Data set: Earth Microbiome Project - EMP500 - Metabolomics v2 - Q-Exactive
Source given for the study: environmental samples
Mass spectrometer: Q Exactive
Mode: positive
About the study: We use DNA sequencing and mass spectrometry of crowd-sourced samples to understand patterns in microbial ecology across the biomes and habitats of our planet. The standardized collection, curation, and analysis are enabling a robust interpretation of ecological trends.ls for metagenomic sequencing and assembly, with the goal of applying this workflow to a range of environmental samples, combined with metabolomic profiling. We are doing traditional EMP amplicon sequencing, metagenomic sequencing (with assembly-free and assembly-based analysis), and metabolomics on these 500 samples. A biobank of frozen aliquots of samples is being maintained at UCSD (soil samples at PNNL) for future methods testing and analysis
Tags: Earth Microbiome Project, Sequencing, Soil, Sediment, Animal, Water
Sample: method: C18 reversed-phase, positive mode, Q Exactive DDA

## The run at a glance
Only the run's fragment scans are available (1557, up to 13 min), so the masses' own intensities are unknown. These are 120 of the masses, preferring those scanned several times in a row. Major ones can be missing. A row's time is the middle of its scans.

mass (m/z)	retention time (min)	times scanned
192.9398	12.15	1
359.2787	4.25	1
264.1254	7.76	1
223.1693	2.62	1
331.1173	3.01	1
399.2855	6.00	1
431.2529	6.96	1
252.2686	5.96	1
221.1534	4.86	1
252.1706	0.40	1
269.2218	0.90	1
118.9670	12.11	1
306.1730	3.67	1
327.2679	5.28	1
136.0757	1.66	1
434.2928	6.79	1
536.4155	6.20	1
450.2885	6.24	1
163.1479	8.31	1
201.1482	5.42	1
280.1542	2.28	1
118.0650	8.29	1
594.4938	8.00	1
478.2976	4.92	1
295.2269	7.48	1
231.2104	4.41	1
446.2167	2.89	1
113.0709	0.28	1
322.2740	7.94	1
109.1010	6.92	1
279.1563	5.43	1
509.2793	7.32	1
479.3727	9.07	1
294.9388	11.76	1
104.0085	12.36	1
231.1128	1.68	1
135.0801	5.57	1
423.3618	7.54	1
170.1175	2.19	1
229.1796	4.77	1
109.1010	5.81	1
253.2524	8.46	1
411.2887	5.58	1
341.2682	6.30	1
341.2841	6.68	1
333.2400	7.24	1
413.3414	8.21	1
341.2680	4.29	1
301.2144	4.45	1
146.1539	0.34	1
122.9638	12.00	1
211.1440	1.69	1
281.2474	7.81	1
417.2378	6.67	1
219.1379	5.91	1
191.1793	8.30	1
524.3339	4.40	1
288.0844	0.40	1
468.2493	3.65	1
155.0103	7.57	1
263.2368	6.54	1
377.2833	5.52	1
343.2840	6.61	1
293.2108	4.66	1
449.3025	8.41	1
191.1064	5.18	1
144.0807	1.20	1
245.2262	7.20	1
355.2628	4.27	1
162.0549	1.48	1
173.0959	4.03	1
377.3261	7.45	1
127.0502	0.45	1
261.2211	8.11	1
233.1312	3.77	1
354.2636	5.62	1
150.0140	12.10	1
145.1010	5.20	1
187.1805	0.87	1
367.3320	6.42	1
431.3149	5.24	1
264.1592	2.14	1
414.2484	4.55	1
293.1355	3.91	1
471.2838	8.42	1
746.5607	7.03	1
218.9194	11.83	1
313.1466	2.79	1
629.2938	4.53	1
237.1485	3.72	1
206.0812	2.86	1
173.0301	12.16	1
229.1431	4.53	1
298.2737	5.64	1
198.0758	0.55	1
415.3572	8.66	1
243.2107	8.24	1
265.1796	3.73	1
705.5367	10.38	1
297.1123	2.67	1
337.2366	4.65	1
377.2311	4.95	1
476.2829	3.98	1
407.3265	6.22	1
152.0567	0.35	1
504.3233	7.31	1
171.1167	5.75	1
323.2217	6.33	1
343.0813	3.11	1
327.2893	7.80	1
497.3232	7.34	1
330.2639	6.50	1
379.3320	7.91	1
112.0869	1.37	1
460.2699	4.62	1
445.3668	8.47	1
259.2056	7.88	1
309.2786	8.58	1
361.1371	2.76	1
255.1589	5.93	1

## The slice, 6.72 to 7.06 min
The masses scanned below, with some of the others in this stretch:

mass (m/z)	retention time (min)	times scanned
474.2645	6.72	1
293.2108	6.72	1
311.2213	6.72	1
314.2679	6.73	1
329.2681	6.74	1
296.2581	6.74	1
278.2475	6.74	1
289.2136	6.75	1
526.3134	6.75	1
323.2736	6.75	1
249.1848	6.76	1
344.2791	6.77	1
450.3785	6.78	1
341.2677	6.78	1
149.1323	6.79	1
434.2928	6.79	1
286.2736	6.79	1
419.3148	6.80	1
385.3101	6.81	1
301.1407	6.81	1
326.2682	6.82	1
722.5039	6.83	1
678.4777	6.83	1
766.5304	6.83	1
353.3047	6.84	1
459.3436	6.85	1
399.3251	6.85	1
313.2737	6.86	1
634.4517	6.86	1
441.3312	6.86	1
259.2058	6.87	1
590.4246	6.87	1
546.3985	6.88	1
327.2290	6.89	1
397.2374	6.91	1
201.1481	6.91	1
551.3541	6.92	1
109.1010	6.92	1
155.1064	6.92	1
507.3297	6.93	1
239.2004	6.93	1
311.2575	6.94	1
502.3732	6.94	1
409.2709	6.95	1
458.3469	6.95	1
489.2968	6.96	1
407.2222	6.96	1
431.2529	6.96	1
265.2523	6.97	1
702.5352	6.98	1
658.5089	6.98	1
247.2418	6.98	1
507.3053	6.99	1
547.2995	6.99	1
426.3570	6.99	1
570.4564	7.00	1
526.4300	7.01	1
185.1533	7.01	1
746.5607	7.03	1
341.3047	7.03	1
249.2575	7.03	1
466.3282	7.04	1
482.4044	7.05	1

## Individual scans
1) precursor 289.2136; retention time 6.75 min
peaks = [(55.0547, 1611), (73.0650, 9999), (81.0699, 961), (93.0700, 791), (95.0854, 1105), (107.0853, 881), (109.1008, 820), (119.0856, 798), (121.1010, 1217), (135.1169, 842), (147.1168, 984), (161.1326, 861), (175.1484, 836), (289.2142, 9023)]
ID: Tentative composition C17H30NaO2+. This ion alone may not settle the call. Confidence 0.64.
Peaks:
m/z 289.2142 precursor
m/z 175.1484 C13H19+
m/z 161.1326 C12H17+
m/z 147.1168 C11H15+
m/z 135.1169 C10H15+ (loss of C7H15NaO2)
m/z 119.0856 C9H11+
m/z 109.1008 C8H13+ (loss of C9H17NaO2)
m/z 107.0853 C8H11+ (loss of C9H19NaO2)
m/z 95.0854 C7H11+ (loss of C10H19NaO2)
m/z 93.0700 C7H9+ (loss of C10H21NaO2)
m/z 81.0699 C6H9+
m/z 73.0650 C4H9O+
m/z 55.0547 C4H7+

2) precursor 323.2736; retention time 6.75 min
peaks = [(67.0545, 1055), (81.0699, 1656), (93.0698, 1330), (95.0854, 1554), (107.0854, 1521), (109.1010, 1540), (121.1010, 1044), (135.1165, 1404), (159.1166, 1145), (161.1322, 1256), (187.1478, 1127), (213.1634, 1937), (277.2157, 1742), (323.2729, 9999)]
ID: Composition C24H35+; not identified further. A better scan would help confirm this. Confidence 0.92.
Peaks:
m/z 323.2729 precursor
m/z 213.1634 C16H21+ (loss of C8H14)
m/z 187.1478 C14H19+ (loss of C10H16)
m/z 161.1322 C12H17+ (loss of C12H18)
m/z 159.1166 C12H15+ (loss of C12H20)
m/z 135.1165 C10H15+ (loss of C14H20)
m/z 109.1010 C8H13+
m/z 107.0854 C8H11+
m/z 95.0854 C7H11+
m/z 93.0698 C7H9+
m/z 81.0699 C6H9+
m/z 67.0545 C5H7+

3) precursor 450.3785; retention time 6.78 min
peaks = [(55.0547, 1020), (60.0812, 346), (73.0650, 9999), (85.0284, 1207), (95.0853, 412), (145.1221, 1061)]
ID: Ion C24H52NO6+, likely [M+NH4]+ of C24H48O6; structure open. Confidence 0.81.
Candidates for C24H48O6 [M+NH4]+, with the chance of each:
0.48 1,6,11,16,21,26-hexaoxacyclotriacontane, C1CCOCCCCOCCCCOCCCCOCCCCOCCCCOC1
0.52 something else
Peaks:
m/z 145.1221 C8H17O2+
m/z 95.0853 C7H11+
m/z 85.0284 C4H5O2+
m/z 73.0650 C4H9O+
m/z 55.0547 C4H7+

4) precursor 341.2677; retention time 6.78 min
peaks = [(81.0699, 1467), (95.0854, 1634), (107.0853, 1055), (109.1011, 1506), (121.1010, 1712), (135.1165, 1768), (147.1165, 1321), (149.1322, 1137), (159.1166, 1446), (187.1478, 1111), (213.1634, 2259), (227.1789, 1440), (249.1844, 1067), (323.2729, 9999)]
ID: Tentative composition C20H37O4+. Confidence 0.72.
Peaks:
m/z 227.1789 C17H23+
m/z 187.1478 C14H19+
m/z 159.1166 C12H15+
m/z 149.1322 C11H17+ (loss of C9H20O4)
m/z 147.1165 C11H15+
m/z 135.1165 C10H15+
m/z 109.1011 C8H13+
m/z 107.0853 C8H11+
m/z 95.0854 C7H11+
m/z 81.0699 C6H9+

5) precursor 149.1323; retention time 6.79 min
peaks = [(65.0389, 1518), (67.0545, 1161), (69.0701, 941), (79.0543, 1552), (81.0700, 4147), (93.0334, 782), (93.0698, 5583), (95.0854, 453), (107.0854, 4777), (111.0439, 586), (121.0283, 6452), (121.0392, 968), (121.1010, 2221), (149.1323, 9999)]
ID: Composition C11H17+; not identified further. Confidence 1.00.
Peaks:
m/z 149.1323 precursor
m/z 107.0854 C8H11+ (loss of C3H6)
m/z 95.0854 C7H11+ (loss of C4H6)
m/z 93.0698 C7H9+ (loss of C4H8)
m/z 81.0700 C6H9+ (loss of C5H8)
m/z 79.0543 C6H7+ (loss of C5H10)
m/z 69.0701 C5H9+ (loss of C6H8)
m/z 67.0545 C5H7+ (loss of C6H10)
m/z 65.0389 C5H5+ (loss of C6H12)

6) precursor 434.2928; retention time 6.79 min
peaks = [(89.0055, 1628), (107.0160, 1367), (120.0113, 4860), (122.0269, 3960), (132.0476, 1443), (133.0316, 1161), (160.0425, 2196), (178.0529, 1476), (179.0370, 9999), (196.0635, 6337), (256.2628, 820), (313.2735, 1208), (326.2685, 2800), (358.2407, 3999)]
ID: [M+H]+ of C22H43NO5S; a weak lead is CCCCCCCCCCCCCCCC(=O)NC(CSCC(O)CO)C(=O)O or something close to it. Confidence 0.51. Likely class: Carboxylic acids and derivatives.
Peaks:
m/z 358.2407 C19H36NO3S+ (loss of C3H8O2)
m/z 326.2685 C19H36NO3+ (loss of C3H8O2S)
m/z 313.2735 C19H37O3+ (loss of C3H7NO2S)
m/z 256.2628 C16H34NO+ (loss of C6H10O4S)
m/z 196.0635 C6H14NO4S+
m/z 179.0370 C6H11O4S+
m/z 178.0529 C6H12NO3S+
m/z 160.0425 C6H10NO2S+
m/z 133.0316 C5H9O2S+
m/z 132.0476 C5H10NOS+
m/z 122.0269 C3H8NO2S+
m/z 120.0113 C3H6NO2S+
m/z 107.0160 C3H7O2S+
m/z 89.0055 C3H5OS+

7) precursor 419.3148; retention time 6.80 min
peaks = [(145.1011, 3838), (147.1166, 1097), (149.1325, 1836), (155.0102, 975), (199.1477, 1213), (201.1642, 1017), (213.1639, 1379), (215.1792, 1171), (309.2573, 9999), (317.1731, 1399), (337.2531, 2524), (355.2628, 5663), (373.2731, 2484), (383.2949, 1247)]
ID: Ion C26H43O4+, likely [M+H]+ of C26H42O4; structure open. Confidence 0.96. Likely class: Steroids and steroid derivatives.
Candidates for C26H42O4 [M+H]+, with the chance of each:
0.12 CCOC(=O)CCC(C)C1CCC2C3CCC4CC(O)CCC4(C)C3CC(=O)C12C (in silico)
0.04 COC(=O)CCC(C)C1CCC2C3CCC4CC(OC)CCC4(C)C3CC(=O)C12C
0.84 something else
Peaks:
m/z 383.2949 C26H39O2+ (loss of 2 H2O)
m/z 373.2731 C24H37O3+ (loss of C2H6O)
m/z 355.2628 C24H35O2+
m/z 337.2531 C24H33O+
m/z 309.2573 C23H33+
m/z 215.1792 C16H23+
m/z 213.1639 C16H21+
m/z 201.1642 C15H21+
m/z 199.1477 C15H19+
m/z 149.1325 C11H17+
m/z 147.1166 C11H15+
m/z 145.1011 C11H13+

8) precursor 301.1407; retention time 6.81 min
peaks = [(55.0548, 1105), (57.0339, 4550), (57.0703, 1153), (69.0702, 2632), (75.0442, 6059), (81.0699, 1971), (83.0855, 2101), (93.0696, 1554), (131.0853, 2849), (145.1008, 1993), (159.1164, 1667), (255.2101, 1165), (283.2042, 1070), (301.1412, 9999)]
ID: Tentative composition C16H22NaO4+. Confidence 0.64.
Peaks:
m/z 301.1412 precursor
m/z 159.1164 C12H15+ (loss of C4H7NaO4)
m/z 145.1008 C11H13+ (loss of C5H9NaO4)
m/z 131.0853 C10H11+ (loss of C6H11NaO4)
m/z 93.0696 C7H9+
m/z 83.0855 C6H11+
m/z 81.0699 C6H9+
m/z 75.0442 C3H7O2+
m/z 69.0702 C5H9+
m/z 57.0703 C4H9+
m/z 57.0339 C3H5O+
m/z 55.0548 C4H7+

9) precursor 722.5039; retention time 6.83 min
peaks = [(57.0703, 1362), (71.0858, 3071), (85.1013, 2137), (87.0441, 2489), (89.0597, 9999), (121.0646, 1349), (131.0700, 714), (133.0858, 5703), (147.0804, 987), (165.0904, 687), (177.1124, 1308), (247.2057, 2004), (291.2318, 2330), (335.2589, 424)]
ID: [M+NH4]+ of C37H68O12; a weak lead is CCCCCCCCCc1ccc(OCCOCCOCCOCCOCCOCCOCCOCCOCCOCCOCCO)cc1 or something close to it. Confidence 0.53. Likely class: Phenol ethers.
Candidates for C37H68O12 [M+NH4]+, with the chance of each:
0.37 CCCCCCCCCc1ccc(OCCOCCOCCOCCOCCOCCOCCOCCOCCOCCOCCO)cc1
0.11 CCCCCCC(C)(C)c1ccc(OCCOCCOCCOCCOCCOCCOCCOCCOCCOCCOCCO)cc1
0.06 CCC(C)CCC(CC)c1ccc(OCCOCCOCCOCCOCCOCCOCCOCCOCCOCCOCCO)cc1
0.46 something else
Peaks:
m/z 335.2589 C21H35O3+
m/z 291.2318 C19H31O2+
m/z 247.2057 C17H27O+
m/z 177.1124 C8H17O4+
m/z 165.0904 C10H13O2+
m/z 147.0804 C10H11O+
m/z 133.0858 C6H13O3+
m/z 131.0700 C6H11O3+
m/z 121.0646 C8H9O+
m/z 89.0597 C4H9O2+
m/z 87.0441 C4H7O2+
m/z 85.1013 C6H13+
m/z 71.0858 C5H11+
m/z 57.0703 C4H9+

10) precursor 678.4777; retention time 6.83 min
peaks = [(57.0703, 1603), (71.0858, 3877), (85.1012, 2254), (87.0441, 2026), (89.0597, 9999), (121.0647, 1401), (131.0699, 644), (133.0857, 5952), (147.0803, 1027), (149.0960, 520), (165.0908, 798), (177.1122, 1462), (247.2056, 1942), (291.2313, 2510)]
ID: [M+NH4]+ of C35H64O11; a weak lead is CCCCCCCCCc1ccc(OCCOCCOCCOCCOCCOCCOCCOCCOCCOCCO)cc1 or something close to it. Confidence 0.52.
Candidates for C35H64O11 [M+NH4]+, with the chance of each:
0.18 CCCCCCCCCc1ccc(OCCOCCOCCOCCOCCOCCOCCOCCOCCOCCO)cc1
0.14 CCCCCCC(C)(C)c1ccc(OCCOCCOCCOCCOCCOCCOCCOCCOCCOCCO)cc1
0.06 CC(C)CC(C)CC(C)c1ccc(OCCOCCOCCOCCOCCOCCOCCOCCOCCOCCO)cc1
0.62 something else
Peaks:
m/z 291.2313 C19H31O2+
m/z 247.2056 C17H27O+
m/z 177.1122 C8H17O4+
m/z 165.0908 C10H13O2+
m/z 149.0960 C10H13O+
m/z 147.0803 C10H11O+
m/z 133.0857 C6H13O3+
m/z 131.0699 C6H11O3+
m/z 121.0647 C8H9O+
m/z 89.0597 C4H9O2+
m/z 87.0441 C4H7O2+
m/z 85.1012 C6H13+
m/z 71.0858 C5H11+
m/z 57.0703 C4H9+

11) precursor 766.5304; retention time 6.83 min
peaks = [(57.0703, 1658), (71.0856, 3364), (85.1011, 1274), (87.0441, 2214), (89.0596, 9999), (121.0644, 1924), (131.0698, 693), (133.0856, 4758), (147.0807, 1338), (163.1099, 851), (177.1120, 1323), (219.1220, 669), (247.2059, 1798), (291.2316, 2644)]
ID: [M+NH4]+ of C39H72O13; a weak lead is CCCCCCCCCc1ccc(OCCOCCOCCOCCOCCOCCOCCOCCOCCOCCOCCOCCO)cc1 or something close to it. Confidence 0.53. Likely class: Phenol ethers.
Candidates for C39H72O13 [M+NH4]+, with the chance of each:
0.34 CCCCCCCCCc1ccc(OCCOCCOCCOCCOCCOCCOCCOCCOCCOCCOCCOCCO)cc1
0.10 CCCCCCC(C)(C)c1ccc(OCCOCCOCCOCCOCCOCCOCCOCCOCCOCCOCCOCCO)cc1
0.06 CCC(C)CCC(CC)c1ccc(OCCOCCOCCOCCOCCOCCOCCOCCOCCOCCOCCOCCO)cc1
0.03 CCCCC(CCCC)c1ccc(OCCOCCOCCOCCOCCOCCOCCOCCOCCOCCOCCOCCO)cc1
0.47 something else
Peaks:
m/z 291.2316 C19H31O2+
m/z 247.2059 C17H27O+
m/z 219.1220 C10H19O5+
m/z 177.1120 C8H17O4+
m/z 147.0807 C10H11O+
m/z 133.0856 C6H13O3+
m/z 131.0698 C6H11O3+
m/z 121.0644 C8H9O+
m/z 89.0596 C4H9O2+
m/z 87.0441 C4H7O2+
m/z 85.1011 C6H13+
m/z 71.0856 C5H11+
m/z 57.0703 C4H9+

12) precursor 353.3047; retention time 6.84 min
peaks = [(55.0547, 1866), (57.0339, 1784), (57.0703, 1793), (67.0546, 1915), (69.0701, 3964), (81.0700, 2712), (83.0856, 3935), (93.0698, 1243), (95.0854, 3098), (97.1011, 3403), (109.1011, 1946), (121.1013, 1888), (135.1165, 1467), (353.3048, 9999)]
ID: Likely the lipid MG 19:1 (C22H42O4, [M+H-H2O]+). Confidence 0.86.
Peaks:
m/z 353.3048 precursor
m/z 135.1165 C10H15+
m/z 109.1011 C8H13+
m/z 97.1011 C7H13+
m/z 95.0854 C7H11+
m/z 93.0698 C7H9+
m/z 83.0856 C6H11+
m/z 81.0700 C6H9+
m/z 69.0701 C5H9+
m/z 67.0546 C5H7+
m/z 57.0703 C4H9+
m/z 57.0339 C3H5O+
m/z 55.0547 C4H7+

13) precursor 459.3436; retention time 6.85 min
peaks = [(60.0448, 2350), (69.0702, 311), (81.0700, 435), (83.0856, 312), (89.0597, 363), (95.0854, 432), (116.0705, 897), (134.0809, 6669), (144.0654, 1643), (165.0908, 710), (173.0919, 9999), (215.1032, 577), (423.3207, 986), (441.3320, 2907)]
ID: Candidate ion formulas, none certain: C24H47N2O6+ 0.79. If right, neutral C24H46N2O6, [M+H]+. If C24H47N2O6+: assigned ions: 441.3320 C24H45N2O5+, 423.3207 C24H43N2O4+, 215.1032 C9H15N2O4+, 173.0919 C7H13N2O3+, 165.0908 C10H13O2+, 144.0654 C6H10NO3+, 134.0809 C5H12NO3+, 116.0705 C5H10NO2+, 95.0854 C7H11+, 81.0700 C6H9+, 60.0448 C2H6NO+. Precursor loses H2O to 441.3320.

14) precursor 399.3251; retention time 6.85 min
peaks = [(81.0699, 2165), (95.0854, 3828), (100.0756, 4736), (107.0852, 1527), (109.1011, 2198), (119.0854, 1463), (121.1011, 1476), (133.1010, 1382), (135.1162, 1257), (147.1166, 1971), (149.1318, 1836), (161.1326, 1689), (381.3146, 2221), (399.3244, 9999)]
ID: Composition C27H43O2+; not identified further. Confidence 0.98.
Peaks:
m/z 399.3244 precursor
m/z 381.3146 C27H41O+ (loss of H2O)
m/z 161.1326 C12H17+
m/z 149.1318 C11H17+
m/z 147.1166 C11H15+
m/z 135.1162 C10H15+
m/z 133.1010 C10H13+
m/z 119.0854 C9H11+
m/z 109.1011 C8H13+
m/z 107.0852 C8H11+
m/z 95.0854 C7H11+
m/z 81.0699 C6H9+

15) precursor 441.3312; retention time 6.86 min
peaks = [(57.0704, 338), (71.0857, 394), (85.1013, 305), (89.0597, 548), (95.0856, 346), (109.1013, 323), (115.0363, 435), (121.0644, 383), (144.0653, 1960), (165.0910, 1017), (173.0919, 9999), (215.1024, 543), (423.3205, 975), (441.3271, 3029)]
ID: The ion is best explained as C24H45N2O5+.
Peaks:
m/z 441.3271 precursor
m/z 423.3205 C24H43N2O4+ (loss of H2O)
m/z 215.1024 C9H15N2O4+
m/z 173.0919 C7H13N2O3+
m/z 165.0910 C10H13O2+
m/z 144.0653 C6H10NO3+

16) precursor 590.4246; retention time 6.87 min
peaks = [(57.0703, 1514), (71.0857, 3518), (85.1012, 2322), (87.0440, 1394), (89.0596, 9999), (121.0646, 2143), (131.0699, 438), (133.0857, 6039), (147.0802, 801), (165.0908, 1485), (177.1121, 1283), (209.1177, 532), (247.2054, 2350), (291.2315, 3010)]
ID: [M+NH4]+ of C31H56O9; a weak lead is CCCCCCCCCc1ccc(OCCOCCOCCOCCOCCOCCOCCOCCO)cc1 or something close to it. Confidence 0.52. Likely class: Phenol ethers.
Candidates for C31H56O9 [M+NH4]+, with the chance of each:
0.30 CCCCCCCCCc1ccc(OCCOCCOCCOCCOCCOCCOCCOCCO)cc1
0.20 CCCCCCC(C)(C)c1ccc(OCCOCCOCCOCCOCCOCCOCCOCCO)cc1
0.50 something else
Peaks:
m/z 291.2315 C19H31O2+
m/z 247.2054 C17H27O+
m/z 209.1177 C12H17O3+
m/z 165.0908 C10H13O2+
m/z 147.0802 C10H11O+
m/z 131.0699 C6H11O3+
m/z 121.0646 C8H9O+
m/z 87.0440 C4H7O2+
m/z 85.1012 C6H13+
m/z 71.0857 C5H11+
m/z 57.0703 C4H9+

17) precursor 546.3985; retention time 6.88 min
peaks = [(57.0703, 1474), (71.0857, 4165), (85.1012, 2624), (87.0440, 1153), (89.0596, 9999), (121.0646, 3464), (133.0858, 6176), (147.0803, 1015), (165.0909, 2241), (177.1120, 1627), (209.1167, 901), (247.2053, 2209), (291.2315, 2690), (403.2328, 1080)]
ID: [M+NH4]+ of C29H52O8; a weak lead is CCCCCCCCCc1ccc(OCCOCCOCCOCCOCCOCCOCCO)cc1 or something close to it. Confidence 0.52. Likely class: Benzene and substituted derivatives.
Candidates for C29H52O8 [M+NH4]+, with the chance of each:
0.22 CCCCCCCCCc1ccc(OCCOCCOCCOCCOCCOCCOCCO)cc1
0.18 CCCCCCC(C)(C)c1ccc(OCCOCCOCCOCCOCCOCCOCCO)cc1
0.60 something else
Peaks:
m/z 403.2328 C20H35O8+ (loss of C9H21N)
m/z 291.2315 C19H31O2+
m/z 247.2053 C17H27O+
m/z 209.1167 C12H17O3+
m/z 165.0909 C10H13O2+
m/z 147.0803 C10H11O+
m/z 121.0646 C8H9O+
m/z 87.0440 C4H7O2+
m/z 85.1012 C6H13+
m/z 71.0857 C5H11+
m/z 57.0703 C4H9+

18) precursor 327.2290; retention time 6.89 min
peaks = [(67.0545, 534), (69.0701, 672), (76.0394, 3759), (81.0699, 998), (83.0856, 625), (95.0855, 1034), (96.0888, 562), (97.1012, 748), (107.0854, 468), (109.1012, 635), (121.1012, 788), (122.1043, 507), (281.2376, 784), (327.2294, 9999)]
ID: Composition C20H32NaO2+; not identified further. This ion alone may not settle the call. Confidence 0.92.
Peaks:
m/z 327.2294 precursor
m/z 109.1012 C8H13+
m/z 107.0854 C8H11+
m/z 97.1012 C7H13+
m/z 95.0855 C7H11+
m/z 83.0856 C6H11+
m/z 81.0699 C6H9+
m/z 69.0701 C5H9+
m/z 67.0545 C5H7+

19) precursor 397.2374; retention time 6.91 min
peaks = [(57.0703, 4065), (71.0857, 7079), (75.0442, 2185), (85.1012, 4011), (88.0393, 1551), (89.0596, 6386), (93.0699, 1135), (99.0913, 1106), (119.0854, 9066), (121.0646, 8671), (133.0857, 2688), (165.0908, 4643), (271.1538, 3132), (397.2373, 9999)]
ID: Tentative composition C25H33O4+. A better scan would help confirm this. Confidence 0.85.
Peaks:
m/z 397.2373 precursor
m/z 165.0908 C10H13O2+
m/z 121.0646 C8H9O+
m/z 119.0854 C9H11+
m/z 93.0699 C7H9+
m/z 85.1012 C6H13+
m/z 75.0442 C3H7O2+
m/z 71.0857 C5H11+
m/z 57.0703 C4H9+

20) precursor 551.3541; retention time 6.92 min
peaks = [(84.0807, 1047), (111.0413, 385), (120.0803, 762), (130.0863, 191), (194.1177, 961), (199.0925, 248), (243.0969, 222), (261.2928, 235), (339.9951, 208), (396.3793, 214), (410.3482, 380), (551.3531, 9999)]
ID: Comes out with scan 17, and together they fit one molecule, C29H52O8, as [M+NH4]+ there and [M+Na]+ here. Without that clue: By mass alone: 130.0863 C6H12NO2+, 120.0803 C8H10N+, 84.0807 C5H10N+. Commonly read as 120.0803 (phenylalanine immonium), 84.0807 (lysine or pipecolate immonium), though other structures fit.

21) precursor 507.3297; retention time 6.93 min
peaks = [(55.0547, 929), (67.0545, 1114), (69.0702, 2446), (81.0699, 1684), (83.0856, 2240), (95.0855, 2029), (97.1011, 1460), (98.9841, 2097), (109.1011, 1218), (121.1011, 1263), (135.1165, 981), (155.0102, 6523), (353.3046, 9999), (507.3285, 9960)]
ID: Ion C27H48NaO7+, likely [M+Na]+ of C27H48O7; structure open. A better scan would help confirm this. Confidence 0.89.
Candidates for C27H48O7 [M+Na]+, with the chance of each:
0.28 CCCCCCC(C)(C)c1ccc(OCCOCCOCCOCCOCCOCCO)cc1
0.05 CCCCCCCCCc1ccc(OCCOCCOCCOCCOCCOCCO)cc1
0.67 something else
Peaks:
m/z 507.3285 precursor
m/z 353.3046 C22H41O3+ (loss of C5H7NaO4)
m/z 135.1165 C10H15+
m/z 109.1011 C8H13+
m/z 97.1011 C7H13+
m/z 95.0855 C7H11+
m/z 83.0856 C6H11+
m/z 81.0699 C6H9+
m/z 69.0702 C5H9+
m/z 67.0545 C5H7+
m/z 55.0547 C4H7+

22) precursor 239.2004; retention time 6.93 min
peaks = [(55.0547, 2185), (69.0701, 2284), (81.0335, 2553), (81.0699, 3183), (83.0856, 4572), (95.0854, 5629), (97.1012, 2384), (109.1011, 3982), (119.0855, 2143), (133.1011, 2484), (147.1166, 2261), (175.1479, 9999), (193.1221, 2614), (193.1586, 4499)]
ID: Tentatively the lipid FA 13:2 ethyl ester (C15H26O2, [M+H]+). Confidence 0.56.
Peaks:
m/z 193.1586 C13H21O+ (loss of C2H6O)
m/z 175.1479 C13H19+
m/z 119.0855 C9H11+
m/z 109.1011 C8H13+ (loss of C7H14O2)
m/z 97.1012 C7H13+ (loss of C8H14O2)
m/z 95.0854 C7H11+ (loss of C8H16O2)
m/z 83.0856 C6H11+ (loss of C9H16O2)
m/z 81.0699 C6H9+ (loss of C9H18O2)
m/z 81.0335 C5H5O+ (loss of C10H22O)
m/z 69.0701 C5H9+ (loss of C10H18O2)
m/z 55.0547 C4H7+ (loss of C11H20O2)

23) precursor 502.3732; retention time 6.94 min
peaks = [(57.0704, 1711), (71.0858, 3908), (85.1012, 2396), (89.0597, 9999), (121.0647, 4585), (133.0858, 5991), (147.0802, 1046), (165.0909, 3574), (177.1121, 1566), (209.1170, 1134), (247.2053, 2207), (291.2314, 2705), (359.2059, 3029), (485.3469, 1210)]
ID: Appears at about the same time as scan 21, and together they fit one molecule, C27H48O7, as [M+Na]+ there and [M+NH4]+ here. The ion is then C27H52NO7+.
Peaks:
m/z 485.3469 C27H49O7+ (loss of NH3)
m/z 359.2059 C18H31O7+ (loss of C9H21N)
m/z 247.2053 C17H27O+
m/z 209.1170 C12H17O3+
m/z 165.0909 C10H13O2+
m/z 147.0802 C10H11O+
m/z 121.0647 C8H9O+
m/z 85.1012 C6H13+
m/z 71.0858 C5H11+
m/z 57.0704 C4H9+

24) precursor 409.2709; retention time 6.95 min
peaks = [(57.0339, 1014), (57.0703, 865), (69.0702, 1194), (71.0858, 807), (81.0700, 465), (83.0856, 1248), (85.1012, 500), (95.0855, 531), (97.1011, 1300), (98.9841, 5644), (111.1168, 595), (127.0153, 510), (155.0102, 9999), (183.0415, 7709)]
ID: Tentative composition C20H42O6P+. Confidence 0.82.
Peaks:
m/z 183.0415 C5H12O5P+
m/z 155.0102 C3H8O5P+
m/z 127.0153 C2H8O4P+
m/z 111.1168 C8H15+
m/z 98.9841 H4O4P+
m/z 97.1011 C7H13+
m/z 95.0855 C7H11+
m/z 85.1012 C6H13+
m/z 83.0856 C6H11+
m/z 81.0700 C6H9+
m/z 71.0858 C5H11+
m/z 69.0702 C5H9+
m/z 57.0703 C4H9+
m/z 57.0339 C3H5O+

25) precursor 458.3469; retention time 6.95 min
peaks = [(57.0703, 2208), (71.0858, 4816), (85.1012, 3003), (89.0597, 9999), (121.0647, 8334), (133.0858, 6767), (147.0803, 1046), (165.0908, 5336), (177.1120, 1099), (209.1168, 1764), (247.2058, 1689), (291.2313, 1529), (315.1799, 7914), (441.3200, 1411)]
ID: Ion C25H48NO6+, likely [M+NH4]+ of C25H44O6; structure open. Confidence 0.99. Likely class: Benzene and substituted derivatives.
Candidates for C25H44O6 [M+NH4]+, with the chance of each:
0.28 CCCCCCC(C)(C)c1ccc(OCCOCCOCCOCCOCCO)cc1
0.14 CCCCCCCCCc1ccc(OCCOCCOCCOCCOCCO)cc1
0.58 something else
Peaks:
m/z 441.3200 C25H45O6+ (loss of NH3)
m/z 315.1799 C16H27O6+ (loss of C9H21N)
m/z 247.2058 C17H27O+
m/z 209.1168 C12H17O3+
m/z 165.0908 C10H13O2+
m/z 147.0803 C10H11O+
m/z 121.0647 C8H9O+
m/z 85.1012 C6H13+
m/z 71.0858 C5H11+
m/z 57.0703 C4H9+

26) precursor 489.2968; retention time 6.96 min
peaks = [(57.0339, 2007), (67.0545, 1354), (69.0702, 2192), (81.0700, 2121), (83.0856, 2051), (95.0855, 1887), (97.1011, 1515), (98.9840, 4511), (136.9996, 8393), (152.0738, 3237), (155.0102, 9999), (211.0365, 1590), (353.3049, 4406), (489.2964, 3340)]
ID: Tentative composition C30H42NaO4+. This ion alone may not settle the call. Confidence 0.62.
Peaks:
m/z 489.2964 precursor
m/z 211.0365 C11H8NaO3+
m/z 97.1011 C7H13+
m/z 95.0855 C7H11+
m/z 83.0856 C6H11+
m/z 81.0700 C6H9+
m/z 69.0702 C5H9+
m/z 67.0545 C5H7+
m/z 57.0339 C3H5O+

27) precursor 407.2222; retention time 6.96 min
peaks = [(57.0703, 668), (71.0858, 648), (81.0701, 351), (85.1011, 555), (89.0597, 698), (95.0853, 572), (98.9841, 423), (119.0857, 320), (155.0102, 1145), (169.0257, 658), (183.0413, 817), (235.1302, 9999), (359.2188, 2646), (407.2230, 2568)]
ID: Precursor loses CH4S to 359.2188. By mass alone: 95.0853 C7H11+, 89.0597 C4H9O2+, 85.1011 C6H13+, 71.0858 C5H11+, 57.0703 C4H9+.

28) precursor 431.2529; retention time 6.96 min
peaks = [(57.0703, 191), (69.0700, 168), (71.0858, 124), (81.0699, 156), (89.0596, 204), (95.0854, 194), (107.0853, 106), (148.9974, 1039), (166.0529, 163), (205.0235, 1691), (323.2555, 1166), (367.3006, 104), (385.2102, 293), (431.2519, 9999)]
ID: Ion C20H41NaO6P+, likely [M+Na]+ of C20H41O6P; structure open. Confidence 0.95.
Peaks:
m/z 431.2519 precursor
m/z 385.2102 C18H35NaO5P+ (loss of C2H6O)
m/z 323.2555 C18H36NaO3+ (loss of C2H5O3P)
m/z 205.0235 C5H11NaO5P+
m/z 148.9974 C2H7NaO4P+
m/z 107.0853 C8H11+
m/z 95.0854 C7H11+
m/z 89.0596 C4H9O2+
m/z 81.0699 C6H9+
m/z 71.0858 C5H11+
m/z 69.0700 C5H9+
m/z 57.0703 C4H9+

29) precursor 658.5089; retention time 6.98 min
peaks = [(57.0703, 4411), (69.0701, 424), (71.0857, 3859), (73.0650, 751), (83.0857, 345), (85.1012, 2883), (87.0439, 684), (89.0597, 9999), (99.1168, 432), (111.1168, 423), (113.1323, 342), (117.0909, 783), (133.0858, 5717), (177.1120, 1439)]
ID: [M+NH4]+ of C33H68O11; a weak lead is C13-Alcohol-10-ethoxylate, CCCCCCCCCCCCCOCCOCCOCCOCCOCCOCCOCCOCCOCCOCCO or something close to it. Confidence 0.53. Likely class: Organooxygen compounds.
Candidates for C33H68O11 [M+NH4]+, with the chance of each:
0.38 C13-Alcohol-10-ethoxylate, CCCCCCCCCCCCCOCCOCCOCCOCCOCCOCCOCCOCCOCCOCCO
0.04 CC(C)CCCCCCCCCCOCCOCCOCCOCCOCCOCCOCCOCCOCCOCCO
0.58 something else
Peaks:
m/z 177.1120 C8H17O4+
m/z 133.0858 C6H13O3+
m/z 117.0909 C6H13O2+
m/z 111.1168 C8H15+
m/z 99.1168 C7H15+
m/z 89.0597 C4H9O2+
m/z 87.0439 C4H7O2+
m/z 85.1012 C6H13+
m/z 73.0650 C4H9O+
m/z 71.0857 C5H11+
m/z 69.0701 C5H9+
m/z 57.0703 C4H9+

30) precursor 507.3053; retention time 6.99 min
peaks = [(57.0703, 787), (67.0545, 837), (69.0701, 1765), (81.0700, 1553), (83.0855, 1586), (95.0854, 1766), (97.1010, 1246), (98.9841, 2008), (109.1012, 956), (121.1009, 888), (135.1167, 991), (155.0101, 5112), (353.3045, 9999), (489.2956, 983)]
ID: Tentatively the lipid LPG O-17:0 (C23H49O8P, [M+Na]+). This ion alone may not settle the call. Confidence 0.56.
Peaks:
m/z 489.2956 C23H47NaO7P+ (loss of H2O)
m/z 353.3045 C22H41O3+
m/z 135.1167 C10H15+
m/z 109.1012 C8H13+
m/z 97.1010 C7H13+
m/z 95.0854 C7H11+
m/z 83.0855 C6H11+
m/z 81.0700 C6H9+
m/z 69.0701 C5H9+
m/z 67.0545 C5H7+
m/z 57.0703 C4H9+

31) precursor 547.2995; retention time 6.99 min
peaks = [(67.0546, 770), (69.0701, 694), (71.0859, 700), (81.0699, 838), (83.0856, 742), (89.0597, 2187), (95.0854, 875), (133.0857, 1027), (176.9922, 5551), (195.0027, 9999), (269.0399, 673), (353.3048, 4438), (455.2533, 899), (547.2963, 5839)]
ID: Candidate ion formulas, none certain: C25H49NaO9P+ 0.53. If right, neutral C25H49O9P, [M+Na]+. If C25H49NaO9P+: peaks explained: 455.2533 C22H41NaO6P+, 353.3048 C22H41O3+, 269.0399 C6H15NaO8P+, 195.0027 C3H9NaO6P+, 176.9922 C3H7NaO5P+, 133.0857 C6H13O3+, 95.0854 C7H11+, 89.0597 C4H9O2+, 83.0856 C6H11+, 81.0699 C6H9+, 71.0859 C5H11+, 69.0701 C5H9+, 67.0546 C5H7+.

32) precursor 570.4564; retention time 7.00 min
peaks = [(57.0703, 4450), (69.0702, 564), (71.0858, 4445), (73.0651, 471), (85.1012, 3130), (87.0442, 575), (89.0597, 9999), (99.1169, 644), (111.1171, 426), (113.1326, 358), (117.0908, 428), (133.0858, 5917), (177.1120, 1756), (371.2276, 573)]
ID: [M+NH4]+ of C29H60O9; a weak lead is CCCCCCCCCCCCCOCCOCCOCCOCCOCCOCCOCCOCCO or something close to it. Confidence 0.52. Likely class: Organooxygen compounds.
Candidates for C29H60O9 [M+NH4]+, with the chance of each:
0.41 CCCCCCCCCCCCCOCCOCCOCCOCCOCCOCCOCCOCCO
0.10 CC(C)CCCCCCCCCCOCCOCCOCCOCCOCCOCCOCCOCCO
0.49 something else
Peaks:
m/z 371.2276 C16H35O9+ (loss of C13H29N)
m/z 177.1120 C8H17O4+
m/z 133.0858 C6H13O3+
m/z 117.0908 C6H13O2+
m/z 111.1171 C8H15+
m/z 99.1169 C7H15+
m/z 89.0597 C4H9O2+
m/z 87.0442 C4H7O2+
m/z 85.1012 C6H13+
m/z 73.0651 C4H9O+
m/z 71.0858 C5H11+
m/z 69.0702 C5H9+
m/z 57.0703 C4H9+

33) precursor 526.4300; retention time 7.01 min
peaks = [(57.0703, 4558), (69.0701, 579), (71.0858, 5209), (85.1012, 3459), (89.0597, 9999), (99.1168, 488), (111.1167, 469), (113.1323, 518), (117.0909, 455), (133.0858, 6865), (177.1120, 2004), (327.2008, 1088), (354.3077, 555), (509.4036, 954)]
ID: [M+NH4]+ of C27H56O8; a weak lead is CCCCCCCCCCCCCOCCOCCOCCOCCOCCOCCOCCO or something close to it. Confidence 0.69. Likely class: Organooxygen compounds.
Peaks:
m/z 509.4036 C27H57O8+ (loss of NH3)
m/z 327.2008 C14H31O8+ (loss of C13H29N)
m/z 117.0909 C6H13O2+
m/z 113.1323 C8H17+
m/z 111.1167 C8H15+
m/z 99.1168 C7H15+
m/z 85.1012 C6H13+
m/z 71.0858 C5H11+
m/z 69.0701 C5H9+
m/z 57.0703 C4H9+

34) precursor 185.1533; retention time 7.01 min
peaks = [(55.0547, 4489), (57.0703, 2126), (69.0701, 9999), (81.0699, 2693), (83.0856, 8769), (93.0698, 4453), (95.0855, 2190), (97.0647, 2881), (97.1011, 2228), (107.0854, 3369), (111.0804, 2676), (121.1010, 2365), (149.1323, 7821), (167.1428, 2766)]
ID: [M+H]+ of C11H20O2; probably delta-Undecalactone, CCCCCCC1CCCC(=O)O1 or a near isomer. Confidence 0.80.
Candidates, with the chance of each:
0.25 delta-Undecalactone, CCCCCCC1CCCC(=O)O1 as [M+H]+
0.06 11-hydroxyundecanoic acid, O=C(O)CCCCCCCCCCO as [M+H-H2O]+
0.04 CCCCCCC1(C)CCC(=O)O1 as [M+H]+
0.65 something else
Peaks:
m/z 167.1428 C11H19O+ (loss of H2O)
m/z 149.1323 C11H17+ (loss of 2 H2O)
m/z 111.0804 C7H11O+ (loss of C4H10O)
m/z 107.0854 C8H11+
m/z 97.1011 C7H13+ (loss of C4H8O2)
m/z 97.0647 C6H9O+ (loss of C5H12O)
m/z 95.0855 C7H11+ (loss of C4H10O2)
m/z 93.0698 C7H9+
m/z 83.0856 C6H11+ (loss of C5H10O2)
m/z 81.0699 C6H9+ (loss of C5H12O2)
m/z 69.0701 C5H9+ (loss of C6H12O2)
m/z 57.0703 C4H9+ (loss of C7H12O2)
m/z 55.0547 C4H7+ (loss of C7H14O2)

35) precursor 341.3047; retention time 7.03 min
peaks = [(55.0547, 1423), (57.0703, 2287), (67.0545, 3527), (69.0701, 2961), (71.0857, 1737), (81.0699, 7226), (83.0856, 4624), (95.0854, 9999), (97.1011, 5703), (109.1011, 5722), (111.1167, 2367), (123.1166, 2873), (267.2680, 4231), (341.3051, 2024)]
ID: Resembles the [M+H-H2O]+ spectrum of MG 18:1 (m/z 339.2894); the precursor differs by +H2. Ion formula C21H41O3+. Most simply two more hydrogens (a reduced form), position undetermined. Treat the relationship as a lead only.
Peaks:
m/z 341.3051 precursor
m/z 267.2680 C18H35O+ (loss of C3H6O2)
m/z 123.1166 C9H15+
m/z 111.1167 C8H15+
m/z 109.1011 C8H13+
m/z 97.1011 C7H13+
m/z 95.0854 C7H11+
m/z 83.0856 C6H11+
m/z 81.0699 C6H9+
m/z 71.0857 C5H11+
m/z 69.0701 C5H9+
m/z 67.0545 C5H7+
m/z 57.0703 C4H9+
m/z 55.0547 C4H7+

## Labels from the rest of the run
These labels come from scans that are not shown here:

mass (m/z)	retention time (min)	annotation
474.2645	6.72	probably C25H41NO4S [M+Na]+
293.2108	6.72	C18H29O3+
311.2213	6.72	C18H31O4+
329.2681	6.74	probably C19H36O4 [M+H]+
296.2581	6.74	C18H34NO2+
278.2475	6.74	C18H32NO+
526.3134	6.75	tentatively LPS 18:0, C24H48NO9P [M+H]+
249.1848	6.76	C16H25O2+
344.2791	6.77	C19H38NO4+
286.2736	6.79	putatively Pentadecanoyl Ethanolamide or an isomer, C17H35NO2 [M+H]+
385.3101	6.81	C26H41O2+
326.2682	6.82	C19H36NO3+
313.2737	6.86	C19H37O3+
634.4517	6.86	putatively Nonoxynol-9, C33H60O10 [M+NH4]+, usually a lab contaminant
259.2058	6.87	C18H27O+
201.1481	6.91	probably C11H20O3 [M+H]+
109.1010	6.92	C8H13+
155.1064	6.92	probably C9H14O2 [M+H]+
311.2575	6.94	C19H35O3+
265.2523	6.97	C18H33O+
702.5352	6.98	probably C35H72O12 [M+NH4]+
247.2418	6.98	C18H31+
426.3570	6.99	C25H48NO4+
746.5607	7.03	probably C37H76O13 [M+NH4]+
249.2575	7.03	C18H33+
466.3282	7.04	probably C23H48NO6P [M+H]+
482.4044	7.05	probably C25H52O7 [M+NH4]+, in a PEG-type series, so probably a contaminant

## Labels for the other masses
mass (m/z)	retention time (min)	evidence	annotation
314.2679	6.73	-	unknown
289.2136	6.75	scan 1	tentatively C17H30NaO2+
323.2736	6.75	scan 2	probably C24H35+
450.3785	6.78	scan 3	probably C24H48O6 [M+NH4]+
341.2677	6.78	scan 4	tentatively C20H37O4+
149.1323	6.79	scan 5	C11H17+
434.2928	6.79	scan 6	tentatively CCCCCCCCCCCCCCCC(=O)NC(CSCC(O)CO)C(=O)O or an isomer, C22H43NO5S [M+H]+
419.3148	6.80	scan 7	probably C26H42O4 [M+H]+
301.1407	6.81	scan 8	tentatively C16H22NaO4+
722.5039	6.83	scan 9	tentatively CCCCCCCCCc1ccc(OCCOCCOCCOCCOCCOCCOCCOCCOCCOCCOCCO)cc1 or an isomer, C37H68O12 [M+NH4]+, usually a lab contaminant
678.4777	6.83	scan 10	tentatively CCCCCCCCCc1ccc(OCCOCCOCCOCCOCCOCCOCCOCCOCCOCCO)cc1 or an isomer, C35H64O11 [M+NH4]+, usually a lab contaminant
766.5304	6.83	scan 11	tentatively CCCCCCCCCc1ccc(OCCOCCOCCOCCOCCOCCOCCOCCOCCOCCOCCOCCO)cc1 or an isomer, C39H72O13 [M+NH4]+, usually a lab contaminant
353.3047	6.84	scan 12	likely MG 19:1, C22H42O4 [M+H-H2O]+
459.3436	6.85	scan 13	unknown
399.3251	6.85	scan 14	C27H43O2+
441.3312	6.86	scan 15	C24H45N2O5+
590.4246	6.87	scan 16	tentatively CCCCCCCCCc1ccc(OCCOCCOCCOCCOCCOCCOCCOCCO)cc1 or an isomer, C31H56O9 [M+NH4]+, usually a lab contaminant
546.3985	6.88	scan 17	tentatively CCCCCCCCCc1ccc(OCCOCCOCCOCCOCCOCCOCCO)cc1 or an isomer, C29H52O8 [M+NH4]+, usually a lab contaminant
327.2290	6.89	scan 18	probably C20H32NaO2+
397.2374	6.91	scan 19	tentatively C25H33O4+
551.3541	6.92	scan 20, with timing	probably [M+Na]+ of the molecule that gives 546.3985 (tentatively CCCCCCCCCc1ccc(OCCOCCOCCOCCOCCOCCOCCO)cc1 or an isomer), usually a lab contaminant
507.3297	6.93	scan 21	probably C27H48O7 [M+Na]+
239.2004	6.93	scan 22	tentatively FA 13:2 ethyl ester, C15H26O2 [M+H]+
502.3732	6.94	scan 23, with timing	probably [M+NH4]+ of the molecule that gives 507.3297 (C27H48O7)
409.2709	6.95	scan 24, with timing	probably [M+H]+ of the molecule that gives 431.2529 (C20H41O6P)
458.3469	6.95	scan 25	probably C25H44O6 [M+NH4]+, in a PEG-type series, so probably a contaminant
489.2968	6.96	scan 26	tentatively C30H42NaO4+
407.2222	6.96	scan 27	unknown
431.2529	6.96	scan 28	probably C20H41O6P [M+Na]+
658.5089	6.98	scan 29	tentatively C13-Alcohol-10-ethoxylate or an isomer, C33H68O11 [M+NH4]+, usually a lab contaminant
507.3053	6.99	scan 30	tentatively LPG O-17:0, C23H49O8P [M+Na]+
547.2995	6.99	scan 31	unknown
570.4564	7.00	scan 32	tentatively CCCCCCCCCCCCCOCCOCCOCCOCCOCCOCCOCCOCCO or an isomer, C29H60O9 [M+NH4]+, usually a lab contaminant
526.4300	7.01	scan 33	tentatively CCCCCCCCCCCCCOCCOCCOCCOCCOCCOCCOCCO or an isomer, C27H56O8 [M+NH4]+, usually a lab contaminant
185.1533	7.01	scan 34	likely delta-Undecalactone or an isomer, C11H20O2 [M+H]+
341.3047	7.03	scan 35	C21H41O3+

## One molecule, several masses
- At 6.88 min, 2 masses probably come from one molecule, tentatively CCCCCCCCCc1ccc(OCCOCCOCCOCCOCCOCCOCCO)cc1 or an isomer (C29H52O8), usually a lab contaminant: 546.3985 [M+NH4]+ and 551.3541 [M+Na]+.
- At 6.93 min, 2 masses probably come from one molecule, C27H48O7: 507.3297 [M+Na]+ and 502.3732 [M+NH4]+.
- At 6.96 min, 2 masses probably come from one molecule, C20H41O6P: 431.2529 [M+Na]+ and 409.2709 [M+H]+.